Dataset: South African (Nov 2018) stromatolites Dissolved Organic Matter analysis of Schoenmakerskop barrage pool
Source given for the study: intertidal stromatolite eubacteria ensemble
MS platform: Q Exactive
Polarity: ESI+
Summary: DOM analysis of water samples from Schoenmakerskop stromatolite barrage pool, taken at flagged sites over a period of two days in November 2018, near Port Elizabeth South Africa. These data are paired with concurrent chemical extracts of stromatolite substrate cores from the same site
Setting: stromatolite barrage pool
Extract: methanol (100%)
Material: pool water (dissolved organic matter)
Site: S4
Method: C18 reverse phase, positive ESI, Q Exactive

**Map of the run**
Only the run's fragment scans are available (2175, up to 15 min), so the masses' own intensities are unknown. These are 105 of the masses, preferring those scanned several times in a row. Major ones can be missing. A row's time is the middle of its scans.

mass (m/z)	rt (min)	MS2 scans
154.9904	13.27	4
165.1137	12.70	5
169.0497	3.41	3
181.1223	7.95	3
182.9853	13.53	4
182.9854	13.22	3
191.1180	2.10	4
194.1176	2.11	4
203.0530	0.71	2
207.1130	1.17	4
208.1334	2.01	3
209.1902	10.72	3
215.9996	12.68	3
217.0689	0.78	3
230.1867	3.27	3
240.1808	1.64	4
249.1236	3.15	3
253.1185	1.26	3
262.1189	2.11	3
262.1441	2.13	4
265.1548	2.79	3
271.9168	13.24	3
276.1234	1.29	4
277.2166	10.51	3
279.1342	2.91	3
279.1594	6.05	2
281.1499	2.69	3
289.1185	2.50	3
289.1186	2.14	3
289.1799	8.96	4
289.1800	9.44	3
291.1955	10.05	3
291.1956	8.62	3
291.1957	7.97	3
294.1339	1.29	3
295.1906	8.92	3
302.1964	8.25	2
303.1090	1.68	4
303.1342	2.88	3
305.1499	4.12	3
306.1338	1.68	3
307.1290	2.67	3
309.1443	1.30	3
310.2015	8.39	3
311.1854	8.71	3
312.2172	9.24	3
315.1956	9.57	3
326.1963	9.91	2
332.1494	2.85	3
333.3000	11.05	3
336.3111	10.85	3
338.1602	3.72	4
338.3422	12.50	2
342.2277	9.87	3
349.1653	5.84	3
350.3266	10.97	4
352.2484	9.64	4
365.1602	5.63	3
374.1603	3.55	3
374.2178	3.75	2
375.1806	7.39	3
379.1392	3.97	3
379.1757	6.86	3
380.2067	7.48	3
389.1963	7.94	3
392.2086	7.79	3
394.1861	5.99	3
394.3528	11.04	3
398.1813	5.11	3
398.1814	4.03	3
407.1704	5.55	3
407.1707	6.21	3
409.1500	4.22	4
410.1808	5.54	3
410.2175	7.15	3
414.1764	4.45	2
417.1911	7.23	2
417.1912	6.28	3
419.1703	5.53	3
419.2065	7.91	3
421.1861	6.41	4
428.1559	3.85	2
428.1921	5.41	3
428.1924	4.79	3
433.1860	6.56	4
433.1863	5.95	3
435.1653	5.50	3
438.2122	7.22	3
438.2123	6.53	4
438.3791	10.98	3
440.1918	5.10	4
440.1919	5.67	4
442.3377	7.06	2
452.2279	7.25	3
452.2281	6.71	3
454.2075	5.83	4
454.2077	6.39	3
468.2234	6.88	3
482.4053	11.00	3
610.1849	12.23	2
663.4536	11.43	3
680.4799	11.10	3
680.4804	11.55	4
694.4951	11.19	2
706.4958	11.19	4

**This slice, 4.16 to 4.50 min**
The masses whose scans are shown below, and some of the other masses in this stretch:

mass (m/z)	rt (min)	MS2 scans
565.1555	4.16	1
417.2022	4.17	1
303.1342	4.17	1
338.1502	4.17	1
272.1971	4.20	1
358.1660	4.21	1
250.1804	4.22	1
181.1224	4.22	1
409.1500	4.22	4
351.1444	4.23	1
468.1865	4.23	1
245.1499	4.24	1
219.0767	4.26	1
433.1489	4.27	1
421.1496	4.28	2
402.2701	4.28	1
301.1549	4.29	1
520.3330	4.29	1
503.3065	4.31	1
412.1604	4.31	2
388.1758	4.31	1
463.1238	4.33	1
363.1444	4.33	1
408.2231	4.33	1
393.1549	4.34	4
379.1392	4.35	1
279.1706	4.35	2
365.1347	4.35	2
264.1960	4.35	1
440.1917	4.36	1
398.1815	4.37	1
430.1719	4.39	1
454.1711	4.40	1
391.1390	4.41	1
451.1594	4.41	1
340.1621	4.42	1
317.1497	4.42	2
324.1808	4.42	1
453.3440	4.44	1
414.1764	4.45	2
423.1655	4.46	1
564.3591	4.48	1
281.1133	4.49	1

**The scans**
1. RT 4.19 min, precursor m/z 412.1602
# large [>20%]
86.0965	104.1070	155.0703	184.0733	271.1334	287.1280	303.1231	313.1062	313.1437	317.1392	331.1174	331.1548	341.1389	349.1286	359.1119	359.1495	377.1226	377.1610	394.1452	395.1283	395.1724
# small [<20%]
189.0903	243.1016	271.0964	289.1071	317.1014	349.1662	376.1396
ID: Precursor loses H2O + NH3 to 377.1226, 2 H2O to 376.1396. Fragments with one fitting formula: 155.0703 C8H11O3+, 104.1070 C5H14NO+, 86.0965 C5H12N+. Commonly read as 104.1070 (choline), though other structures fit. Formula candidates: C19H26NO9+, score 0.45. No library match.

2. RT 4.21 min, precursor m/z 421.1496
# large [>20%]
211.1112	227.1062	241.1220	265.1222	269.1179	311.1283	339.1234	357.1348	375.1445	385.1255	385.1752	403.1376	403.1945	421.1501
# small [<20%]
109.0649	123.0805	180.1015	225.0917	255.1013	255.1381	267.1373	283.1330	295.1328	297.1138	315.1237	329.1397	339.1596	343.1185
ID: The ion is C21H25O9+. A better scan would help confirm this.
Peak assignments: m/z 109.0649 C7H9O+ | m/z 211.1112 C15H15O+ | m/z 225.0917 C15H13O2+ | m/z 227.1062 C15H15O2+ | m/z 241.1220 C16H17O2+ | m/z 255.1013 C16H15O3+ | m/z 255.1381 C17H19O2+ | m/z 265.1222 C18H17O2+ | m/z 267.1373 C18H19O2+ | m/z 269.1179 C17H17O3+ | m/z 283.1330 C18H19O3+ | m/z 295.1328 C19H19O3+ | m/z 311.1283 C19H19O4+ | m/z 315.1237 C18H19O5+ | m/z 339.1234 C20H19O5+ | m/z 343.1185 C19H19O6+ (loss of C2H6O3) | m/z 375.1445 C20H23O7+ (loss of CH2O2) | m/z 403.1376 C21H23O8+ (loss of H2O) | m/z 421.1501 C21H25O9+ (precursor)

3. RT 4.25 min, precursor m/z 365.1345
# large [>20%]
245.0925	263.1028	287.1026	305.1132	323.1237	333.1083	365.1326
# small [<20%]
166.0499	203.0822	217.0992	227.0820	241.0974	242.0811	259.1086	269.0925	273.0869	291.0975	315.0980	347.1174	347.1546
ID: Likely formula C17H20N2O7 ([M+H]+, ion C17H21N2O7+).
Peak assignments: m/z 166.0499 C8H8NO3+ | m/z 203.0822 C11H11N2O2+ | m/z 241.0974 C14H13N2O2+ | m/z 245.0925 C13H13N2O3+ | m/z 259.1086 C14H15N2O3+ | m/z 263.1028 C13H15N2O4+ | m/z 273.0869 C14H13N2O4+ (loss of C3H8O3) | m/z 287.1026 C15H15N2O4+ (loss of C2H6O3) | m/z 291.0975 C14H15N2O5+ (loss of C3H6O2) | m/z 305.1132 C15H17N2O5+ (loss of C2H4O2) | m/z 315.0980 C16H15N2O5+ | m/z 323.1237 C15H19N2O6+ (loss of C2H2O) | m/z 333.1083 C16H17N2O6+ (loss of CH4O) | m/z 365.1326 C17H21N2O7+ (precursor)

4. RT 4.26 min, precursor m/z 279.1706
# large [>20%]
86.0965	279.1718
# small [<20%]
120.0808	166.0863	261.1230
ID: Neutral formula C15H22N2O3 ([M+H]+); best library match H-Leu-Phe-OH, SMILES CC(C)CC(N)C(=O)NC(Cc1ccccc1)C(=O)O. Isomers are not excluded. (Carboxylic acids and derivatives).
Peak assignments: m/z 86.0965 C5H12N+ | m/z 120.0808 C8H10N+ | m/z 166.0863 C9H12NO2+ | m/z 279.1718 C15H23N2O3+ (precursor)

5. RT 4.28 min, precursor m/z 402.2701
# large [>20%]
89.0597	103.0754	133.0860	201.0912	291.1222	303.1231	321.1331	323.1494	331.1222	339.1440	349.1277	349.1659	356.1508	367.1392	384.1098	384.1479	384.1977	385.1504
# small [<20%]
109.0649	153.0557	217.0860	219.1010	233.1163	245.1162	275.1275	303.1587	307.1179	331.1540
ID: Likely formula C17H36O9 ([M+NH4]+, ion C17H40NO9+).

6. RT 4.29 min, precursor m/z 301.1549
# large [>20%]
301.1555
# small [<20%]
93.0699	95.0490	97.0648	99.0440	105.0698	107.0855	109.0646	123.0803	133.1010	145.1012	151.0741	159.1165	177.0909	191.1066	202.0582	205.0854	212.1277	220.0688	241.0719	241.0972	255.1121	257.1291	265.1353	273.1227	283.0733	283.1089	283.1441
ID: The ion is C17H21N2O3+.
Peak assignments: m/z 93.0699 C7H9+ | m/z 95.0490 C6H7O+ | m/z 97.0648 C6H9O+ | m/z 99.0440 C5H7O2+ | m/z 105.0698 C8H9+ | m/z 107.0855 C8H11+ | m/z 109.0646 C7H9O+ | m/z 145.1012 C11H13+ | m/z 159.1165 C12H15+ | m/z 177.0909 C11H13O2+ | m/z 191.1066 C12H15O2+ | m/z 205.0854 C12H13O3+ (loss of C5H8N2) | m/z 212.1277 C11H18NO3+ (loss of C6H3N) | m/z 241.0972 C14H13N2O2+ (loss of C3H8O) | m/z 255.1121 C15H15N2O2+ (loss of C2H6O) | m/z 257.1291 C15H17N2O2+ (loss of C2H4O) | m/z 273.1227 C15H17N2O3+ (loss of C2H4) | m/z 283.1441 C17H19N2O2+ (loss of H2O) | m/z 301.1555 C17H21N2O3+ (precursor)

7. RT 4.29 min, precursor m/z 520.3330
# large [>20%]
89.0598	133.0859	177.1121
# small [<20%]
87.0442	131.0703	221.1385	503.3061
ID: [M+NH4]+, C22H46O12, OCCOCCOCCOCCOCCOCCOCCOCCOCCOCCOCCO, undecaethylene glycol [level 2]. Belongs to Organooxygen compounds.
Peak assignments: m/z 87.0442 C4H7O2+ | m/z 89.0598 C4H9O2+ (*CCOCCO) | m/z 131.0703 C6H11O3+ | m/z 177.1121 C8H17O4+ (*CCOCCOCCOCCO) | m/z 221.1385 C10H21O5+ (*CCOCCOCCOCCOCCO) | m/z 503.3061 C22H47O12+ (loss of NH3)

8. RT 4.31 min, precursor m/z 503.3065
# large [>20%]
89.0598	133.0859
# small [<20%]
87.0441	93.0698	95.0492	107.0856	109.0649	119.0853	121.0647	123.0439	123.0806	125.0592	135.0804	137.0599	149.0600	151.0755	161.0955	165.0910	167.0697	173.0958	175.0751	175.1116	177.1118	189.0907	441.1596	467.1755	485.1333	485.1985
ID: Elutes with scan 7, and together they fit one molecule, C22H46O12, as [M+NH4]+ there and [M+H]+ here. Likely undecaethylene glycol, OCCOCCOCCOCCOCCOCCOCCOCCOCCOCCOCCO (C22H46O12, [M+H]+).
Candidates for C22H46O12 [M+H]+, with the chance of each: 0.75 undecaethylene glycol, OCCOCCOCCOCCOCCOCCOCCOCCOCCOCCOCCO | 0.25 not listed
Peak assignments: m/z 87.0441 C4H7O2+ | m/z 89.0598 C4H9O2+ (*CCOCCO) | m/z 93.0698 C7H9+ | m/z 95.0492 C6H7O+ | m/z 107.0856 C8H11+ | m/z 109.0649 C7H9O+ | m/z 119.0853 C9H11+ | m/z 121.0647 C8H9O+ | m/z 123.0439 C7H7O2+ | m/z 125.0592 C7H9O2+ | m/z 137.0599 C8H9O2+ | m/z 149.0600 C9H9O2+ | m/z 151.0755 C9H11O2+ | m/z 161.0955 C11H13O+ | m/z 165.0910 C10H13O2+ | m/z 167.0697 C9H11O3+ | m/z 173.0958 C12H13O+ | m/z 175.0751 C11H11O2+ | m/z 175.1116 C12H15O+ | m/z 177.1118 C8H17O4+ (*CCOCCOCCOCCO) | m/z 189.0907 C12H13O2+

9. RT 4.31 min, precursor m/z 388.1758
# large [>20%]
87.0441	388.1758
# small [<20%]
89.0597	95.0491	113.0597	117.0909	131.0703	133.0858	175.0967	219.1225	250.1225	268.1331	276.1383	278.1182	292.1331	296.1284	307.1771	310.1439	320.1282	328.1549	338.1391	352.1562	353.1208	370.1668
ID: The ion is C21H26NO6+.
Peak assignments: m/z 87.0441 C4H7O2+ | m/z 113.0597 C6H9O2+ | m/z 131.0703 C6H11O3+ | m/z 175.0967 C8H15O4+ | m/z 219.1225 C10H19O5+ | m/z 250.1225 C17H16NO+ | m/z 268.1331 C17H18NO2+ | m/z 276.1383 C19H18NO+ | m/z 278.1182 C18H16NO2+ | m/z 292.1331 C19H18NO2+ | m/z 296.1284 C18H18NO3+ (loss of C3H8O3) | m/z 310.1439 C19H20NO3+ (loss of C2H6O3) | m/z 320.1282 C20H18NO3+ | m/z 328.1549 C19H22NO4+ (loss of C2H4O2) | m/z 338.1391 C20H20NO4+ | m/z 388.1758 C21H26NO6+ (precursor)

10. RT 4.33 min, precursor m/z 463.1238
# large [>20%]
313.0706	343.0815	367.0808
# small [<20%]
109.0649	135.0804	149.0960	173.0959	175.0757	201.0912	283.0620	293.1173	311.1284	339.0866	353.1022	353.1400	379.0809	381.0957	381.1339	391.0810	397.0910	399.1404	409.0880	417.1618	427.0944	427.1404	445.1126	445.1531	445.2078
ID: The ion is C22H23O11+. Class: Flavonoids.
Peak assignments: m/z 175.0757 C11H11O2+ | m/z 293.1173 C19H17O3+ | m/z 311.1284 C19H19O4+ | m/z 313.0706 C17H13O6+ | m/z 339.0866 C19H15O6+ | m/z 343.0815 C18H15O7+ | m/z 353.1022 C20H17O6+ | m/z 367.0808 C20H15O7+ | m/z 379.0809 C21H15O7+ | m/z 391.0810 C22H15O7+ | m/z 397.0910 C21H17O8+ | m/z 445.1126 C22H21O10+ (loss of H2O)

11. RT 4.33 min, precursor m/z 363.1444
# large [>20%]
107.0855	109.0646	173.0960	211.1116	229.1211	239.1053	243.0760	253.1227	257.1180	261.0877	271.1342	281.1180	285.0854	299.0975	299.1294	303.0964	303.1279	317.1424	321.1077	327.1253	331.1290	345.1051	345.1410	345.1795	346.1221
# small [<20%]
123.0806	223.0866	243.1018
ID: Fragments with one fitting formula: 109.0646 C7H9O+, 107.0855 C8H11+. Formula: undetermined. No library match.

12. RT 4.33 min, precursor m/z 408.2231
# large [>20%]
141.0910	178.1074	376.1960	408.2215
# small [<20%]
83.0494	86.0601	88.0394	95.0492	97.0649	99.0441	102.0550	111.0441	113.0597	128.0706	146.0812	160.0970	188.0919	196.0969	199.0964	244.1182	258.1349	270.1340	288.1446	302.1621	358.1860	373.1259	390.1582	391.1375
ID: Ion formula probably C18H34NO9+.
Peak assignments: m/z 83.0494 C5H7O+ | m/z 86.0601 C4H8NO+ | m/z 95.0492 C6H7O+ | m/z 99.0441 C5H7O2+ | m/z 102.0550 C4H8NO2+ | m/z 111.0441 C6H7O2+ | m/z 113.0597 C6H9O2+ | m/z 128.0706 C6H10NO2+ | m/z 141.0910 C8H13O2+ | m/z 146.0812 C6H12NO3+ | m/z 160.0970 C7H14NO3+ | m/z 178.1074 C7H16NO4+ | m/z 188.0919 C8H14NO4+ | m/z 199.0964 C10H15O4+ | m/z 244.1182 C11H18NO5+ | m/z 358.1860 C17H28NO7+ | m/z 376.1960 C17H30NO8+ (loss of CH4O) | m/z 408.2215 C18H34NO9+ (precursor)

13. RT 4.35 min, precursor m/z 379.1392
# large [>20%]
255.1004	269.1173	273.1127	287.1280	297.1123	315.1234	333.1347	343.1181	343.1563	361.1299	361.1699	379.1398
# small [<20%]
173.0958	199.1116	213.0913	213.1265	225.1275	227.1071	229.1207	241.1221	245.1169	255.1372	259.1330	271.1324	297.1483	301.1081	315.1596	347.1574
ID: The ion is C19H23O8+.
Peak assignments: m/z 173.0958 C12H13O+ | m/z 199.1116 C14H15O+ | m/z 213.0913 C14H13O2+ | m/z 213.1265 C15H17O+ | m/z 225.1275 C16H17O+ | m/z 227.1071 C15H15O2+ | m/z 241.1221 C16H17O2+ | m/z 245.1169 C15H17O3+ | m/z 255.1372 C17H19O2+ | m/z 259.1330 C16H19O3+ | m/z 269.1173 C17H17O3+ | m/z 271.1324 C17H19O3+ | m/z 273.1127 C16H17O4+ | m/z 287.1280 C17H19O4+ (loss of C2H4O4) | m/z 297.1123 C18H17O4+ | m/z 315.1234 C18H19O5+ (loss of CH2O2 + H2O) | m/z 343.1181 C19H19O6+ (loss of 2 H2O) | m/z 379.1398 C19H23O8+ (precursor)

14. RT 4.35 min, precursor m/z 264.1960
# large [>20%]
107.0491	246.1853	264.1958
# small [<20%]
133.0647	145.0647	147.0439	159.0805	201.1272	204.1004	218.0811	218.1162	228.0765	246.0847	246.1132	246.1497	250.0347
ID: Likely Desvenlafaxine, CN(C)CC(c1ccc(O)cc1)C1(O)CCCCC1 (C16H25NO2, [M+H]+). Class: Organooxygen compounds.
Candidates for C16H25NO2 [M+H]+, with the chance of each: 0.74 Desvenlafaxine, CN(C)CC(c1ccc(O)cc1)C1(O)CCCCC1 | 0.26 not listed
Peak assignments: m/z 107.0491 C7H7O+ | m/z 133.0647 C9H9O+ | m/z 201.1272 C14H17O+ | m/z 246.1853 C16H24NO+ (loss of H2O) | m/z 264.1958 C16H26NO2+ (precursor)

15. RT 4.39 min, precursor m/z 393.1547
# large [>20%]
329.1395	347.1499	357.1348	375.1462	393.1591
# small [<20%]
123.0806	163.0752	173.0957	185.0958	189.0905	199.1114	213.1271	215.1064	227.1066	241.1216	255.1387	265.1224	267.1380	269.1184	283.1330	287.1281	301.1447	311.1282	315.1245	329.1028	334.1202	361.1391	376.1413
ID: Precursor loses CH2O2 to 347.1499, CH2O2 + H2O to 329.1395. Formula candidates: C21H21N4O4+, score 0.14. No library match.

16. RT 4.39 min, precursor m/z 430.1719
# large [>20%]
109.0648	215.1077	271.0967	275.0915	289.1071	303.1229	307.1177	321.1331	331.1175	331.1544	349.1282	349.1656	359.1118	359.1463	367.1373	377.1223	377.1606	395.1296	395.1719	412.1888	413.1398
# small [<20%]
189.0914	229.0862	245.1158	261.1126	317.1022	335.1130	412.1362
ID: Likely formula C19H24O10 ([M+NH4]+, ion C19H28NO10+).
Peak assignments: m/z 109.0648 C7H9O+ | m/z 189.0914 C12H13O2+ | m/z 229.0862 C14H13O3+ | m/z 261.1126 C15H17O4+ | m/z 271.0967 C16H15O4+ | m/z 289.1071 C16H17O5+ | m/z 303.1229 C17H19O5+ | m/z 307.1177 C16H19O6+ | m/z 317.1022 C17H17O6+ | m/z 321.1331 C17H21O6+ | m/z 331.1175 C18H19O6+ | m/z 335.1130 C17H19O7+ | m/z 349.1282 C18H21O7+ | m/z 359.1118 C19H19O7+ | m/z 377.1223 C19H21O8+ (loss of 2 H2O + NH3) | m/z 412.1362 C19H24O10+•

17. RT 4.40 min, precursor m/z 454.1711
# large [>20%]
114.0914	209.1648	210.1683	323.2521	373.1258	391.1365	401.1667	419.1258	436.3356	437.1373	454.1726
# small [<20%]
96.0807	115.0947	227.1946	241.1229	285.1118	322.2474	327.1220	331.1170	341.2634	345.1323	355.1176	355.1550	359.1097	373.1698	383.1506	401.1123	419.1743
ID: Fragments with one fitting formula: 114.0914 C6H12NO+, 96.0807 C6H10N+. Formula: undetermined. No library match.

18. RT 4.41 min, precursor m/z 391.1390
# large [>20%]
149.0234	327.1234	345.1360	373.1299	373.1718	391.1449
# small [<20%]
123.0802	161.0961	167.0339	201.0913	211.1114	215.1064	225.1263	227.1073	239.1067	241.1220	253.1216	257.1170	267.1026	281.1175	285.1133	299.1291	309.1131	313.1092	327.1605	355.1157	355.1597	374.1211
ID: Precursor loses CH2O2 + H2O to 327.1234. Formula candidates: C21H19N4O4+, score 0.11. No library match.

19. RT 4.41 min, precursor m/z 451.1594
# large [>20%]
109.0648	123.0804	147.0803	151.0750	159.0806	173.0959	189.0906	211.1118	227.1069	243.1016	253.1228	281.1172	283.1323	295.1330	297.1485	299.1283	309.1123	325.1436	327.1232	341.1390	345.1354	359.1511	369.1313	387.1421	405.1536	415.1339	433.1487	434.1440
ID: Ion formula probably C22H27O10+.
Peak assignments: m/z 109.0648 C7H9O+ | m/z 147.0803 C10H11O+ | m/z 151.0750 C9H11O2+ | m/z 159.0806 C11H11O+ | m/z 173.0959 C12H13O+ | m/z 189.0906 C12H13O2+ | m/z 211.1118 C15H15O+ | m/z 227.1069 C15H15O2+ | m/z 243.1016 C15H15O3+ | m/z 253.1228 C17H17O2+ | m/z 281.1172 C18H17O3+ | m/z 283.1323 C18H19O3+ | m/z 295.1330 C19H19O3+ | m/z 297.1485 C19H21O3+ | m/z 299.1283 C18H19O4+ | m/z 309.1123 C19H17O4+ | m/z 325.1436 C20H21O4+ | m/z 327.1232 C19H19O5+ | m/z 341.1390 C20H21O5+ | m/z 405.1536 C21H25O8+ (loss of CH2O2) | m/z 433.1487 C22H25O9+ (loss of H2O)

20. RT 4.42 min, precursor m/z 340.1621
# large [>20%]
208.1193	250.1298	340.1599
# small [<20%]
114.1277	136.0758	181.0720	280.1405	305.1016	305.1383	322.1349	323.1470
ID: Precursor loses C2H4O2 to 280.1405, C5H8O4 to 208.1193. Fragments with one fitting formula: 114.1277 C7H16N+. Formula: undetermined. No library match.

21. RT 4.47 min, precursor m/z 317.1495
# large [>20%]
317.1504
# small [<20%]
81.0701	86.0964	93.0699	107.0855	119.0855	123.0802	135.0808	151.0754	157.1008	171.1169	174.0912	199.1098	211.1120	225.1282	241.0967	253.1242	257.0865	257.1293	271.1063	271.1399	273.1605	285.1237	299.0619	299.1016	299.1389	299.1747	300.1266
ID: The ion is C17H21N2O4+.
Peak assignments: m/z 81.0701 C6H9+ | m/z 86.0964 C5H12N+ | m/z 93.0699 C7H9+ | m/z 107.0855 C8H11+ | m/z 119.0855 C9H11+ | m/z 151.0754 C9H11O2+ | m/z 157.1008 C12H13+ | m/z 171.1169 C13H15+ | m/z 174.0912 C11H12NO+ | m/z 211.1120 C15H15O+ | m/z 225.1282 C16H17O+ (loss of CH4N2O3) | m/z 241.0967 C14H13N2O2+ (loss of C3H8O2) | m/z 257.1293 C15H17N2O2+ (loss of C2H4O2) | m/z 273.1605 C16H21N2O2+ (loss of CO2) | m/z 285.1237 C16H17N2O3+ (loss of CH4O) | m/z 299.1389 C17H19N2O3+ (loss of H2O) | m/z 317.1504 C17H21N2O4+ (precursor)

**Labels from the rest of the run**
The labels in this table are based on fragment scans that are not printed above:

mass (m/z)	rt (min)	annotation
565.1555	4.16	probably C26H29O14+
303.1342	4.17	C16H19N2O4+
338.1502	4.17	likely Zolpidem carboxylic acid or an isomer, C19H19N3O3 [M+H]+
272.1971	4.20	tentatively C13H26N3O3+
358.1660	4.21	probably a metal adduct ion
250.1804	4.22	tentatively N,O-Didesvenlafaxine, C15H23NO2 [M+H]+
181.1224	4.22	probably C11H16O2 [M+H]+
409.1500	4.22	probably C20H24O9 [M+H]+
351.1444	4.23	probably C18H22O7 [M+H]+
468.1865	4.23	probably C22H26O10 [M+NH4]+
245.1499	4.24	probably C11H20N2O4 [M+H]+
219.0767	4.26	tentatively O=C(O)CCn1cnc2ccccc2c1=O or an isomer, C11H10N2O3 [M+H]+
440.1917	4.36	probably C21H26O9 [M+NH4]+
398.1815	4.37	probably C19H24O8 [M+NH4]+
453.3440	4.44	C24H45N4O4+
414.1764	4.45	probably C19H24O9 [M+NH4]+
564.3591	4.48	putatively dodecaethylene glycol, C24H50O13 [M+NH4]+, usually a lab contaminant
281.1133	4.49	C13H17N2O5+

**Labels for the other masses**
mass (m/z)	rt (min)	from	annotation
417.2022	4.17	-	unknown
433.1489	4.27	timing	probably [M+H-H2O]+ of the molecule that gives 468.1865 (C22H26O10)
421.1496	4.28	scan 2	probably C21H25O9+
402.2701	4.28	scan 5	probably C17H36O9 [M+NH4]+
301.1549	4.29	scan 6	C17H21N2O3+
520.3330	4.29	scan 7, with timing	probably [M+NH4]+ of the molecule that gives 503.3065 (likely undecaethylene glycol), usually a lab contaminant
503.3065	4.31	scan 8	likely undecaethylene glycol, C22H46O12 [M+H]+, usually a lab contaminant
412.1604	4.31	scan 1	unknown
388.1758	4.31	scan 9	C21H26NO6+
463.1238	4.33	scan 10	C22H23O11+
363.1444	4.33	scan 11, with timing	probably [M+H-H2O]+ of the molecule that gives 398.1815 (C19H24O8)
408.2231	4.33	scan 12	tentatively C18H34NO9+
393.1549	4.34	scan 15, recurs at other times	unknown (perhaps background, or a peak's tail)
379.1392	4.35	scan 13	C19H23O8+
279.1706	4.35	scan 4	putatively H-Leu-Phe-OH or an isomer, C15H22N2O3 [M+H]+
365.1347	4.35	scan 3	probably C17H20N2O7 [M+H]+
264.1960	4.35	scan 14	likely Desvenlafaxine, C16H25NO2 [M+H]+
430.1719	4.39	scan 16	probably C19H24O10 [M+NH4]+
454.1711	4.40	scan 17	unknown
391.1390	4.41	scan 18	unknown
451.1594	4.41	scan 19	tentatively C22H27O10+
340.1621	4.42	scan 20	unknown
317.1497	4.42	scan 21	C17H21N2O4+
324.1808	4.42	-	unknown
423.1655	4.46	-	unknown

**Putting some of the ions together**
- At 4.23 min, 2 masses probably come from one molecule, C22H26O10: 468.1865 [M+NH4]+ and 433.1489 [M+H-H2O]+.
- At 4.31 min, 2 masses probably come from one molecule, likely undecaethylene glycol (C22H46O12), usually a lab contaminant: 503.3065 [M+H]+ and 520.3330 [M+NH4]+.
- At 4.37 min, 2 masses probably come from one molecule, C19H24O8: 398.1815 [M+NH4]+ and 363.1444 [M+H-H2O]+.